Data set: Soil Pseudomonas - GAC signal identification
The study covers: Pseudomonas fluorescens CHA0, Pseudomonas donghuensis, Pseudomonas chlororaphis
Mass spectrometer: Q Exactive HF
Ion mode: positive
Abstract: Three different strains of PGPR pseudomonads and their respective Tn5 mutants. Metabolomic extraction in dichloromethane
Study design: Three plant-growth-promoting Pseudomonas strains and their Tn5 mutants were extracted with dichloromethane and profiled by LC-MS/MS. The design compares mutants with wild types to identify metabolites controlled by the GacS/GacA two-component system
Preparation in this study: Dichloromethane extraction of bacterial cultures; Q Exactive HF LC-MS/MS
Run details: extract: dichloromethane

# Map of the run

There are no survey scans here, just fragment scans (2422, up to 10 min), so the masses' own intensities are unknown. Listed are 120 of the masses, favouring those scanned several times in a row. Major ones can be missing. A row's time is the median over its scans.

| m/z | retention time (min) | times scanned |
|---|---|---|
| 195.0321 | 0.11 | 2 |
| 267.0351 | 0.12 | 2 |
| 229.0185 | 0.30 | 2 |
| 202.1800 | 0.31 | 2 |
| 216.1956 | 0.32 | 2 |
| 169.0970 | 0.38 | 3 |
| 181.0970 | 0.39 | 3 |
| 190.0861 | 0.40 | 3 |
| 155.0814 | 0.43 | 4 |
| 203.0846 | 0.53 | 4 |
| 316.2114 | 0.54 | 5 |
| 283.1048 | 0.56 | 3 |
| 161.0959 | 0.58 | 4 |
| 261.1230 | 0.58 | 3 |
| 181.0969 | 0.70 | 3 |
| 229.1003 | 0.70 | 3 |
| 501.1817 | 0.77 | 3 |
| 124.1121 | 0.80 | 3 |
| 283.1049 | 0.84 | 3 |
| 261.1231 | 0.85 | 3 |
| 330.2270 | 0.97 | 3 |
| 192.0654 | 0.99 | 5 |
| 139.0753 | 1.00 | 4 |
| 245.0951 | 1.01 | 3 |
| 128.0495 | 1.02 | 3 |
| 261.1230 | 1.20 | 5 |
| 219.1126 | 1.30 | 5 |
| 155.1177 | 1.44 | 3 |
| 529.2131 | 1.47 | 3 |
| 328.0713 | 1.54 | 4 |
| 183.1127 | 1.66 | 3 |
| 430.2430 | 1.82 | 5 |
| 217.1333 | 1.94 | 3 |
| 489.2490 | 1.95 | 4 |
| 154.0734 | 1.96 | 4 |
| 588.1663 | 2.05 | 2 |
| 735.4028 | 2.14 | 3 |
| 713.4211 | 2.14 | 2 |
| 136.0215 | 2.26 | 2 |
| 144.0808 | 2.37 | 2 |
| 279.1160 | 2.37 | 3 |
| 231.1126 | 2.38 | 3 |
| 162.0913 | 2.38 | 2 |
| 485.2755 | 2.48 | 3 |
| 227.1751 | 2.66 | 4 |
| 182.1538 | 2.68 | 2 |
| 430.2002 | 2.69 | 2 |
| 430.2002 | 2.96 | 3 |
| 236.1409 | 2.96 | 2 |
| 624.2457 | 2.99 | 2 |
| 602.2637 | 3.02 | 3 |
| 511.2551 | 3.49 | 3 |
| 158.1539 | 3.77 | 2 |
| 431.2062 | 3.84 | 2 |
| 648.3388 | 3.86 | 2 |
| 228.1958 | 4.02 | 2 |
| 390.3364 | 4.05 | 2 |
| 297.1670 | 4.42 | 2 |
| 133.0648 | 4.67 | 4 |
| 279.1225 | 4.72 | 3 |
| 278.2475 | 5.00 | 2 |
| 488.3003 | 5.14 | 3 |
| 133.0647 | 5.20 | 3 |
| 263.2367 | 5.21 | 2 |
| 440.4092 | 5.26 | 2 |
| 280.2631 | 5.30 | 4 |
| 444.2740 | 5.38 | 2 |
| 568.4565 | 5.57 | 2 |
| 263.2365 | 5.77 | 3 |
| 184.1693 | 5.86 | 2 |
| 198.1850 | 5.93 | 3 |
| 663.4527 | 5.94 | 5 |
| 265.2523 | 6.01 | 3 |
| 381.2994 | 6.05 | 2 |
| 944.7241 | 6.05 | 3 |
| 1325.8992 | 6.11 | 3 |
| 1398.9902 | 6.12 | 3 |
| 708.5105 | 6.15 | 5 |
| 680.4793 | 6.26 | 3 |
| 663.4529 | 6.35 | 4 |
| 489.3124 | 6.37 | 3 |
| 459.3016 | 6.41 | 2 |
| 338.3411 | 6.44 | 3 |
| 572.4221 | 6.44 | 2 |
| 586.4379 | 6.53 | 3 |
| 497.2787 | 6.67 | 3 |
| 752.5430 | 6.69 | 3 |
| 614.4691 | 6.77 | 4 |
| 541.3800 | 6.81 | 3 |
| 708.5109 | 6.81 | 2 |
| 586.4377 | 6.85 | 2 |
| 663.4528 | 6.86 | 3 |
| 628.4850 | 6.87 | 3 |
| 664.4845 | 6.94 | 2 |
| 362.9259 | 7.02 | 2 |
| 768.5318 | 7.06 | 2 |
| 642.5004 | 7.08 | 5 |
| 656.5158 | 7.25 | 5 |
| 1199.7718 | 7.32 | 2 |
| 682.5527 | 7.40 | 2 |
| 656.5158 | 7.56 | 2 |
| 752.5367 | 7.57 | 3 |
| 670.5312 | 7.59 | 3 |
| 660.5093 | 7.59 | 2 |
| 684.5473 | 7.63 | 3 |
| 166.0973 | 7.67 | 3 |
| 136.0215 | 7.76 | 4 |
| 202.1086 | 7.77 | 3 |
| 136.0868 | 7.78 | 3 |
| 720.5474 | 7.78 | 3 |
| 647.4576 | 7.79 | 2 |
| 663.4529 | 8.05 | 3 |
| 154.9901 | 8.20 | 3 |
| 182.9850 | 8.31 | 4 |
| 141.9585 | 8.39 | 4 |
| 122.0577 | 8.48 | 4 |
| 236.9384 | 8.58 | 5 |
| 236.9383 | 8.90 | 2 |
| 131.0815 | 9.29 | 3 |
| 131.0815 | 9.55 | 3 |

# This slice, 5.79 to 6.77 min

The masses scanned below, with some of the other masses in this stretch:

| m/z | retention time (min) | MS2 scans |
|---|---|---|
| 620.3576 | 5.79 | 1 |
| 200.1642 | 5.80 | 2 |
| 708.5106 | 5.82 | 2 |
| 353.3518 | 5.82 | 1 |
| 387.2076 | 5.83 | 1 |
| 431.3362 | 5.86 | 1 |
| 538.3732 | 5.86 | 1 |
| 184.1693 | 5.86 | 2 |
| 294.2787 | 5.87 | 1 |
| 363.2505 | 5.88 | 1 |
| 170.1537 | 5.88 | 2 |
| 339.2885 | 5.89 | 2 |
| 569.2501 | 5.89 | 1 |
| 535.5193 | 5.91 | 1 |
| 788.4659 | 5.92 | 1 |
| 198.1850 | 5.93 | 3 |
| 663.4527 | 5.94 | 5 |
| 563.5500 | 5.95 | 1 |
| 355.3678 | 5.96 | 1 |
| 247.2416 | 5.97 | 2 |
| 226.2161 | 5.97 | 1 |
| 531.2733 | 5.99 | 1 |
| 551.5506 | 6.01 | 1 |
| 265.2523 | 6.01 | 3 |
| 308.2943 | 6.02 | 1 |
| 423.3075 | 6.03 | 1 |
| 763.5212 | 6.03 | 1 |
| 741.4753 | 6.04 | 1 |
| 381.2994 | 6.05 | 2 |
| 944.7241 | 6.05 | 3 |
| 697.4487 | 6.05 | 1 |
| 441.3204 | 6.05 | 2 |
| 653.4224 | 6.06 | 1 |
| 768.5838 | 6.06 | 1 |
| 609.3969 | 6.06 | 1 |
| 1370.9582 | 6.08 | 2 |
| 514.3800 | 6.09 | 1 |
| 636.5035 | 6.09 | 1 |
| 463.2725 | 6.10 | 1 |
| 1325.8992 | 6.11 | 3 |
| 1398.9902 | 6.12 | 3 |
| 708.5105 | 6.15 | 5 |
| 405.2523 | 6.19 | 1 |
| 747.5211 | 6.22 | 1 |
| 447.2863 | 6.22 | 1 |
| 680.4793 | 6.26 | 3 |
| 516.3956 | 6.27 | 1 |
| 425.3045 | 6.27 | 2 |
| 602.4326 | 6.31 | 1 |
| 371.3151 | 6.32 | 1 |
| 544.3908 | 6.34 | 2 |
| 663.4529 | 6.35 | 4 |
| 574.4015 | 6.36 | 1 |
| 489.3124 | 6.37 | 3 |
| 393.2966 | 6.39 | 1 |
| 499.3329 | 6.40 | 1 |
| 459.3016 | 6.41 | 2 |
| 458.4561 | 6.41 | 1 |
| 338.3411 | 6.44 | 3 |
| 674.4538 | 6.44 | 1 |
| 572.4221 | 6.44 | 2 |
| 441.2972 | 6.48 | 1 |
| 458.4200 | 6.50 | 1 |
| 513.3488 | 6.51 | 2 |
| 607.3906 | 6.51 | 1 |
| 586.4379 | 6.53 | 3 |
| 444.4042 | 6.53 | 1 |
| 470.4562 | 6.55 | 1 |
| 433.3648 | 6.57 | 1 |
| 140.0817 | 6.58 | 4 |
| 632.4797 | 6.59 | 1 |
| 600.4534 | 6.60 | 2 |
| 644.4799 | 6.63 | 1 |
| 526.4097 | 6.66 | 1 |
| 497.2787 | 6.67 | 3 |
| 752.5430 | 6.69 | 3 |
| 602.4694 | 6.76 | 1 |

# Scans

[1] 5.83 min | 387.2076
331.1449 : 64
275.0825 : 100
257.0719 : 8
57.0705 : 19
Candidate ion formulas, none certain: C22H28FN2O3+, score 0.62. If right, neutral C22H27FN2O3, [M+H]+. Assuming C22H28FN2O3+: assigned product ions: 331.1449 C18H20FN2O3+, 275.0825 C14H12FN2O3+, 257.0719 C14H10FN2O2+, 57.0705 C4H9+. Losses from the precursor: C4H8 to 331.1449.

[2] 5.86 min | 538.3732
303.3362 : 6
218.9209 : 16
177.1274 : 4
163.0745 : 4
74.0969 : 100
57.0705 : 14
Candidate ion formulas, none certain: C30H52NO7+, score 0.27. Low-mass fragments fit 74.0969 C4H12N+.

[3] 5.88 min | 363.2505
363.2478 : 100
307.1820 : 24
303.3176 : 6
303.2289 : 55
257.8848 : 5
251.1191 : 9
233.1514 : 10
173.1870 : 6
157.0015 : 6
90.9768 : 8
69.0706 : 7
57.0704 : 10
Losses from the precursor: C2H4O2 to 303.2289. Low-mass fragments fit 57.0704 C4H9+.

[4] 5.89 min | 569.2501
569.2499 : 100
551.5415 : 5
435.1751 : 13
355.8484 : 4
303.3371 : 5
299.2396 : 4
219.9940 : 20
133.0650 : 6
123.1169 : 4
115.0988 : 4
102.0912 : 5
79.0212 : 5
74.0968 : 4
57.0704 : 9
Low-mass fragments fit 123.1169 C9H15+, 102.0912 C5H12NO+, 74.0968 C4H12N+, 57.0704 C4H9+.

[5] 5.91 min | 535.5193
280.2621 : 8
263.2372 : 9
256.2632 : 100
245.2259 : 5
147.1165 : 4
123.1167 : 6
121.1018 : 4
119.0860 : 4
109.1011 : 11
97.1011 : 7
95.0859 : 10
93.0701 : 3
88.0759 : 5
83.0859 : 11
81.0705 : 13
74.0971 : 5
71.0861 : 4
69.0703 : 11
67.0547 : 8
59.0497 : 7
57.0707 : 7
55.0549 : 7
Candidate ion formulas, none certain: C34H67N2O2+, score 0.76. Assuming C34H67N2O2+: fragment formulas: 263.2372 C18H31O+, 256.2632 C16H34NO+, 245.2259 C18H29+, 147.1165 C11H15+, 123.1167 C9H15+, 109.1011 C8H13+, 97.1011 C7H13+, 95.0859 C7H11+, 88.0759 C4H10NO+, 83.0859 C6H11+, 81.0705 C6H9+, 74.0971 C4H12N+, 69.0703 C5H9+, 67.0547 C5H7+, 59.0497 C3H7O+, 57.0707 C4H9+, 55.0549 C4H7+.

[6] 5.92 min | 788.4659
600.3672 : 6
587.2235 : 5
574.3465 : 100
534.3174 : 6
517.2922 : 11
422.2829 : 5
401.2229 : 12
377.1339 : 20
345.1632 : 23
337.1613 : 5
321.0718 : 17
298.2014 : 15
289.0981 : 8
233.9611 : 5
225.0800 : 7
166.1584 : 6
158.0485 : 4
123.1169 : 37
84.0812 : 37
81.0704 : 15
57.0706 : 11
Low-mass fragments fit 123.1169 C9H15+, 84.0812 C5H10N+, 81.0704 C6H9+. Possible markers: 84.0812 (lysine or pipecolate immonium).

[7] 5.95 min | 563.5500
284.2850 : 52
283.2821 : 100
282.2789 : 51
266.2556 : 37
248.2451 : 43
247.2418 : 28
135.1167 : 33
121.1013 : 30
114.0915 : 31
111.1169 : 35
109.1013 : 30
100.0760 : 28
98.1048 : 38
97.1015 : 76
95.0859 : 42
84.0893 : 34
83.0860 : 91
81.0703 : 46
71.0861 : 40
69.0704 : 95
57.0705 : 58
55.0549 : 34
The ion is C36H71N2O2+. Class: Fatty Acyls.
Peak formulas, by exact mass: 282.2789 C18H36NO+; 247.2418 C18H31+; 135.1167 C10H15+; 121.1013 C9H13+; 114.0915 C6H12NO+; 111.1169 C8H15+; 109.1013 C8H13+; 100.0760 C5H10NO+; 97.1015 C7H13+; 95.0859 C7H11+; 83.0860 C6H11+; 81.0703 C6H9+; 71.0861 C5H11+; 69.0704 C5H9+; 57.0705 C4H9+; 55.0549 C4H7+

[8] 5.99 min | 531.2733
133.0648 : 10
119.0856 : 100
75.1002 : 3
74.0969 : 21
Candidate ion formulas, none certain: C25H43N2O8S+, score 0.62. Assuming C25H43N2O8S+: fragment formulas: 133.0648 C9H9O+, 119.0856 C9H11+, 74.0969 C4H12N+.

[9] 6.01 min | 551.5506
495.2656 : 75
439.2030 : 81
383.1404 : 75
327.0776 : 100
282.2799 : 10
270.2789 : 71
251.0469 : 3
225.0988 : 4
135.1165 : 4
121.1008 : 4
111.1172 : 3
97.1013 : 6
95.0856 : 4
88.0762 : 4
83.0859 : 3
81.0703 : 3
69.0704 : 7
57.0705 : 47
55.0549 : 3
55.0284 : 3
Ion formula probably C35H71N2O2+. This spectrum alone may not be enough to confirm it. Much of the strong signal is not assigned to this ion.

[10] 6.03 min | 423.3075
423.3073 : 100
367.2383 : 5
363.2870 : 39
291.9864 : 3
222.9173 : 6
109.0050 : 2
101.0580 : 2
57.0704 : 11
Losses from the precursor: C2H4O2 to 363.2870. Low-mass fragments fit 57.0704 C4H9+.

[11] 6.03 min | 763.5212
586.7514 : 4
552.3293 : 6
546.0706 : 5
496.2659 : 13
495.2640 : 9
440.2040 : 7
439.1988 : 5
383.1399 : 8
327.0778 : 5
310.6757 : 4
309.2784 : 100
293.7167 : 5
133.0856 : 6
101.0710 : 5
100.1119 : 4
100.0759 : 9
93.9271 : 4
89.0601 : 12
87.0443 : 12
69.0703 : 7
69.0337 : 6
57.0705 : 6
Low-mass fragments fit 101.0710 C4H9N2O+, 100.0759 C5H10NO+, 89.0601 C4H9O2+, 87.0443 C4H7O2+, 69.0703 C5H9+, 69.0337 C4H5O+.

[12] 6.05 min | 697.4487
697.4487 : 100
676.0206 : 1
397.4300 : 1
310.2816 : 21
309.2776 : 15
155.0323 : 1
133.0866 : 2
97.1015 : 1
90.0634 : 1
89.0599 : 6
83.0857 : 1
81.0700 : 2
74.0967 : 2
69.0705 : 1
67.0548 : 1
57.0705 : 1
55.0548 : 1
Low-mass fragments fit 89.0599 C4H9O2+, 83.0857 C6H11+, 81.0700 C6H9+, 74.0967 C4H12N+. Possible markers: 89.0599 (polyethylene glycol unit).

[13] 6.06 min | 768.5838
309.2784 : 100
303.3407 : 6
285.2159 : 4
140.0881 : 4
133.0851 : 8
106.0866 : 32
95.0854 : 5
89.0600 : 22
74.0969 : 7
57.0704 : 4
Low-mass fragments fit 106.0866 C4H12NO2+, 89.0600 C4H9O2+, 74.0969 C4H12N+. Possible markers: 89.0600 (polyethylene glycol unit).

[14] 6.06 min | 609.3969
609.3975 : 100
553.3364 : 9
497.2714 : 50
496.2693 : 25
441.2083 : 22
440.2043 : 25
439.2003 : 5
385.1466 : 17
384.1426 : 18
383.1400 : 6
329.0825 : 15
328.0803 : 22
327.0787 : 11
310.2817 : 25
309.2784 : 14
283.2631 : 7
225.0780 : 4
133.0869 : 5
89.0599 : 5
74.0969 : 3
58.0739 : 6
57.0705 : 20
Ion formula probably C38H56O4P+. The selected precursor is its M+2 isotope peak.

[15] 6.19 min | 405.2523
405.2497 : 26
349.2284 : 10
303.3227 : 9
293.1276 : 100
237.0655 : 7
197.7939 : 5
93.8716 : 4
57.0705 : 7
Candidate ion formulas, none certain: C18H37N4O4S+, score 0.20.

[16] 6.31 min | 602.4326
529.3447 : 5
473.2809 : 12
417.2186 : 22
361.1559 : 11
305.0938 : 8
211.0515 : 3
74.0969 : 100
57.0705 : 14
Candidate ion formulas, none certain: C36H61NO4P+, score 0.30. Low-mass fragments fit 74.0969 C4H12N+.

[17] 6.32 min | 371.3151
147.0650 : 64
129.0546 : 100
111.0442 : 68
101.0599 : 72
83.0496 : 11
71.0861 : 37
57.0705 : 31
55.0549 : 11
[M+H]+, C22H42O4, CCCCC(CC)COC(=O)CCCCC(=O)OCC(CC)CCCC, Di(2-ethylhexyl) adipate [level 2].
Peak formulas, by exact mass: 147.0650 C6H11O4+; 129.0546 C6H9O3+; 111.0442 C6H7O2+; 101.0599 C5H9O2+; 83.0496 C5H7O+; 71.0861 C5H11+; 57.0705 C4H9+; 55.0549 C4H7+

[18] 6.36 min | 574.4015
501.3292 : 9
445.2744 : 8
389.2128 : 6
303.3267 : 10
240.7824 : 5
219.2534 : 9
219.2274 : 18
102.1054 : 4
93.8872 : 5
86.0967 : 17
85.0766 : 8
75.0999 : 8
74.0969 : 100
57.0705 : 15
Low-mass fragments fit 86.0967 C5H12N+, 85.0766 C4H9N2+, 74.0969 C4H12N+. Possible markers: 86.0967 (leucine or isoleucine immonium).

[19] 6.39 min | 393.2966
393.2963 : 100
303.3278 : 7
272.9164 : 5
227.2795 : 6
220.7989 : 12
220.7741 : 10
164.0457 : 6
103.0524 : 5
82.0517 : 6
Appears at about the same time as scan 17, and the two masses fit one molecule, C22H42O4, as [M+H]+ there and [M+Na]+ here. That would make the ion C22H42NaO4+.

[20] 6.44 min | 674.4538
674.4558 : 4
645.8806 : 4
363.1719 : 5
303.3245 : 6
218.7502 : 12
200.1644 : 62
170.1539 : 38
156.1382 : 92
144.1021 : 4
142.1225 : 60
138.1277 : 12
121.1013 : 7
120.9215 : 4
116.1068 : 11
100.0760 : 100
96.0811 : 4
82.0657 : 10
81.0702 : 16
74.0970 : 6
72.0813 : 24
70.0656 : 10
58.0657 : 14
Candidate ion formulas, none certain: C39H65NO6P+, score 0.57. Assuming C39H65NO6P+: fragments: 363.1719 C20H28O4P+, 200.1644 C11H22NO2+, 170.1539 C10H20NO+, 156.1382 C9H18NO+, 144.1021 C7H14NO2+, 142.1225 C8H16NO+, 138.1277 C9H16N+, 121.1013 C9H13+, 116.1068 C6H14NO+, 100.0760 C5H10NO+, 82.0657 C5H8N+, 81.0702 C6H9+, 74.0970 C4H12N+, 72.0813 C4H10N+, 70.0656 C4H8N+, 58.0657 C3H8N+.

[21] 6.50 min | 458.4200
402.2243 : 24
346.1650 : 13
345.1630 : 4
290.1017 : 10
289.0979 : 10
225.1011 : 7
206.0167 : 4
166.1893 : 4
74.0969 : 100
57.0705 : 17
Ion formula probably C27H56NO4+.
Peak formulas, by exact mass: 74.0969 C4H12N+; 57.0705 C4H9+

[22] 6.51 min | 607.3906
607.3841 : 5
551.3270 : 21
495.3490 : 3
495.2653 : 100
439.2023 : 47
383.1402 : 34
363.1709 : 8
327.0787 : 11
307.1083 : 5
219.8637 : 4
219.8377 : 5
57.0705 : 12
Likely formula C38H55O4P ([M+H]+, ion C38H56O4P+).
Ranked candidates for C38H55O4P [M+H]+: CC(C)(C)c1ccc(OP(=O)(Oc2ccc(C(C)(C)C)cc2C(C)(C)C)Oc2ccc(C(C)(C)C)cc2C(C)(C)C)cc1 (in silico) (0.16); (2-tert-butylphenyl) bis(2,4-ditert-butylphenyl) phosphate, CC(C)(C)c1ccc(OP(=O)(Oc2ccccc2C(C)(C)C)Oc2ccc(C(C)(C)C)cc2C(C)(C)C)c(C(C)(C)C)c1 (0.04); other (0.80)
Peak formulas, by exact mass: 495.2653 C30H40O4P+; 383.1402 C22H24O4P+; 327.0787 C18H16O4P+; 57.0705 C4H9+

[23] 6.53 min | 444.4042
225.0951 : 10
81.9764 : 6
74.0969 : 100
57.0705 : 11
Ion formula probably C26H54NO4+. Class: Glycerolipids.
Ranked candidates for C26H53NO4 [M+H]+: (1-hydroxy-3-octadecoxypropan-2-yl) N-butylcarbamate, CCCCCCCCCCCCCCCCCCOCC(CO)OC(=O)NCCCC (0.24); other (0.76)
Peak formulas, by exact mass: 74.0969 C4H12N+; 57.0705 C4H9+

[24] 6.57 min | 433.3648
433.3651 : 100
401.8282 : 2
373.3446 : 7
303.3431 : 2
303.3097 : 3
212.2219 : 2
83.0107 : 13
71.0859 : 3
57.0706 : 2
Losses from the precursor: C2H4O2 to 373.3446. Low-mass fragments fit 71.0859 C5H11+.

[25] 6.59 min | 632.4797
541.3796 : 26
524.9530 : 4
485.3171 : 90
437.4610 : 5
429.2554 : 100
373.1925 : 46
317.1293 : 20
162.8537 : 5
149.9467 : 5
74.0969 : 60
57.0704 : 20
Low-mass fragments fit 74.0969 C4H12N+, 57.0704 C4H9+.

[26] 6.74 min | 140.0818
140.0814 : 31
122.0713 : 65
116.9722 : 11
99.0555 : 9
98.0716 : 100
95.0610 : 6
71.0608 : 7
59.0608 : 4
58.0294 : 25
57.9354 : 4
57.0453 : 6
Likely formula C6H9N3O ([M+H]+, ion C6H10N3O+).
Peak formulas, by exact mass: 140.0814 C6H10N3O+ precursor; 122.0713 C6H8N3+ (loss of H2O); 99.0555 C4H7N2O+ (loss of C2H3N); 98.0716 C4H8N3+ (loss of C2H2O); 95.0610 C5H7N2+ (loss of CH3NO); 71.0608 C3H7N2+ (loss of C3H3NO); 59.0608 C2H7N2+ (loss of C4H3NO); 58.0294 C2H4NO+ (loss of C4H6N2); 57.0453 C2H5N2+ (loss of C4H5NO)

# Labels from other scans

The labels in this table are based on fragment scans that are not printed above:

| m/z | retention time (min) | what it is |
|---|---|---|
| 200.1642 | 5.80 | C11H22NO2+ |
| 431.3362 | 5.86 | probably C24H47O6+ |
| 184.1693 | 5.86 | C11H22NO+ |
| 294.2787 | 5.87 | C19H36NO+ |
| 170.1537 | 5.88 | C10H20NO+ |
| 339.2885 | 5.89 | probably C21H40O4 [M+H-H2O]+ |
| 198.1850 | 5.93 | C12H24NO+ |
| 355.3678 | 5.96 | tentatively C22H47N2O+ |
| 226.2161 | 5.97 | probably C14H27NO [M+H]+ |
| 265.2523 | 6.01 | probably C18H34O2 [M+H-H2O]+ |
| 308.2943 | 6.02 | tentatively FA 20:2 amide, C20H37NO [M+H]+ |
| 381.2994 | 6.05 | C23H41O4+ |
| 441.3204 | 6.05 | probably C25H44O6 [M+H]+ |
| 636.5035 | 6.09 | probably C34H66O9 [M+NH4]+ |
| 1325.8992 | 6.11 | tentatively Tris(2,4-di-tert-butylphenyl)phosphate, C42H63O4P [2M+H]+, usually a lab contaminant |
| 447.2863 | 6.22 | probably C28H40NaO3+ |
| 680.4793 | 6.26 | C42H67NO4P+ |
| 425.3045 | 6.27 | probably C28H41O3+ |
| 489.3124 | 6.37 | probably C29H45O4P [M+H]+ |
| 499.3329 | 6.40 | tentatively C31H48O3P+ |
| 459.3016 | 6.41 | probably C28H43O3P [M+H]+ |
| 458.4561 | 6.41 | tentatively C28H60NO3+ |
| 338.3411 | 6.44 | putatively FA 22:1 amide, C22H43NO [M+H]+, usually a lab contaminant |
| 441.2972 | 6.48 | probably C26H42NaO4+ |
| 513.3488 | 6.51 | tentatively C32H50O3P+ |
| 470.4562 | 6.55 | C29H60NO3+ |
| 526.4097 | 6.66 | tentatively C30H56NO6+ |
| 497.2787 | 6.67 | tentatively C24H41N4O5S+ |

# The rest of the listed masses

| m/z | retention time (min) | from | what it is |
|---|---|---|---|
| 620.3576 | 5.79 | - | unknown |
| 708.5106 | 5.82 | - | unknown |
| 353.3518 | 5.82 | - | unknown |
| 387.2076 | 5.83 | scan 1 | unknown |
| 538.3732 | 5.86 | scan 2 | unknown |
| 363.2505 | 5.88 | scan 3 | unknown |
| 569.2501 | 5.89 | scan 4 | unknown |
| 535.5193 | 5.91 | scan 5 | unknown |
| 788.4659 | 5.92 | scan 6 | unknown |
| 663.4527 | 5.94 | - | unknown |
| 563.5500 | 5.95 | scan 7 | C36H71N2O2+ |
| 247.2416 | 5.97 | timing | probably [M+H-2H2O]+ of the molecule that gives 265.2523 (C18H34O2) |
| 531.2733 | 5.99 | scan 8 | unknown |
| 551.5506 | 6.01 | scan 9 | tentatively C35H71N2O2+ (the spectrum may be mixed) |
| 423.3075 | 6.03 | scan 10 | unknown |
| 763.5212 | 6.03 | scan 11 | unknown |
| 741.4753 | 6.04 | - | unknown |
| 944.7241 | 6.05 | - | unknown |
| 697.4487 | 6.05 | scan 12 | unknown |
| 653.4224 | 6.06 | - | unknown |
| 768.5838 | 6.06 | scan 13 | unknown |
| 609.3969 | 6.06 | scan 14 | perhaps an isotope peak of C38H56O4P+ |
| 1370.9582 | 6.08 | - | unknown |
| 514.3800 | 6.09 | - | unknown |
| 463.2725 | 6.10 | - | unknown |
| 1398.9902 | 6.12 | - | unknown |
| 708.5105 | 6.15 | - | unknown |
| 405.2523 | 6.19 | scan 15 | unknown |
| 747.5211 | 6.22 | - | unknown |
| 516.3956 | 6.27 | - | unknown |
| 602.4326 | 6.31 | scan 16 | unknown |
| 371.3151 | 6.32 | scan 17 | putatively Di(2-ethylhexyl) adipate, C22H42O4 [M+H]+, usually a lab contaminant |
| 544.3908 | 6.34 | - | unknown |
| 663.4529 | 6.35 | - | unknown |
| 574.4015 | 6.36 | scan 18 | unknown |
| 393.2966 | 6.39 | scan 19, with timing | probably [M+Na]+ of the molecule that gives 371.3151 (putatively Di(2-ethylhexyl) adipate), usually a lab contaminant |
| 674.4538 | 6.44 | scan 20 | unknown |
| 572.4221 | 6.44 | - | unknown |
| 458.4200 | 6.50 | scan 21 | tentatively C27H56NO4+ |
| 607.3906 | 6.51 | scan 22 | probably C38H55O4P [M+H]+ |
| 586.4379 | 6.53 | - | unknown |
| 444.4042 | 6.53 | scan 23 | tentatively C26H54NO4+ |
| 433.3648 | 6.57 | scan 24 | unknown |
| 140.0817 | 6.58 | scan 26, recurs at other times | probably C6H9N3O [M+H]+ (perhaps background, or a peak's tail) |
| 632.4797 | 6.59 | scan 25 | unknown |
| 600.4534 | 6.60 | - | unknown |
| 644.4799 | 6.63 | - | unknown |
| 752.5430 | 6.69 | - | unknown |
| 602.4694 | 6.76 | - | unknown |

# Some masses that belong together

- At 6.01 min, 2 masses probably come from one molecule, C18H34O2: 265.2523 [M+H-H2O]+ and 247.2416 [M+H-2H2O]+.
- At 6.32 min, 2 masses probably come from one molecule, putatively Di(2-ethylhexyl) adipate (C22H42O4), usually a lab contaminant: 371.3151 [M+H]+ and 393.2966 [M+Na]+.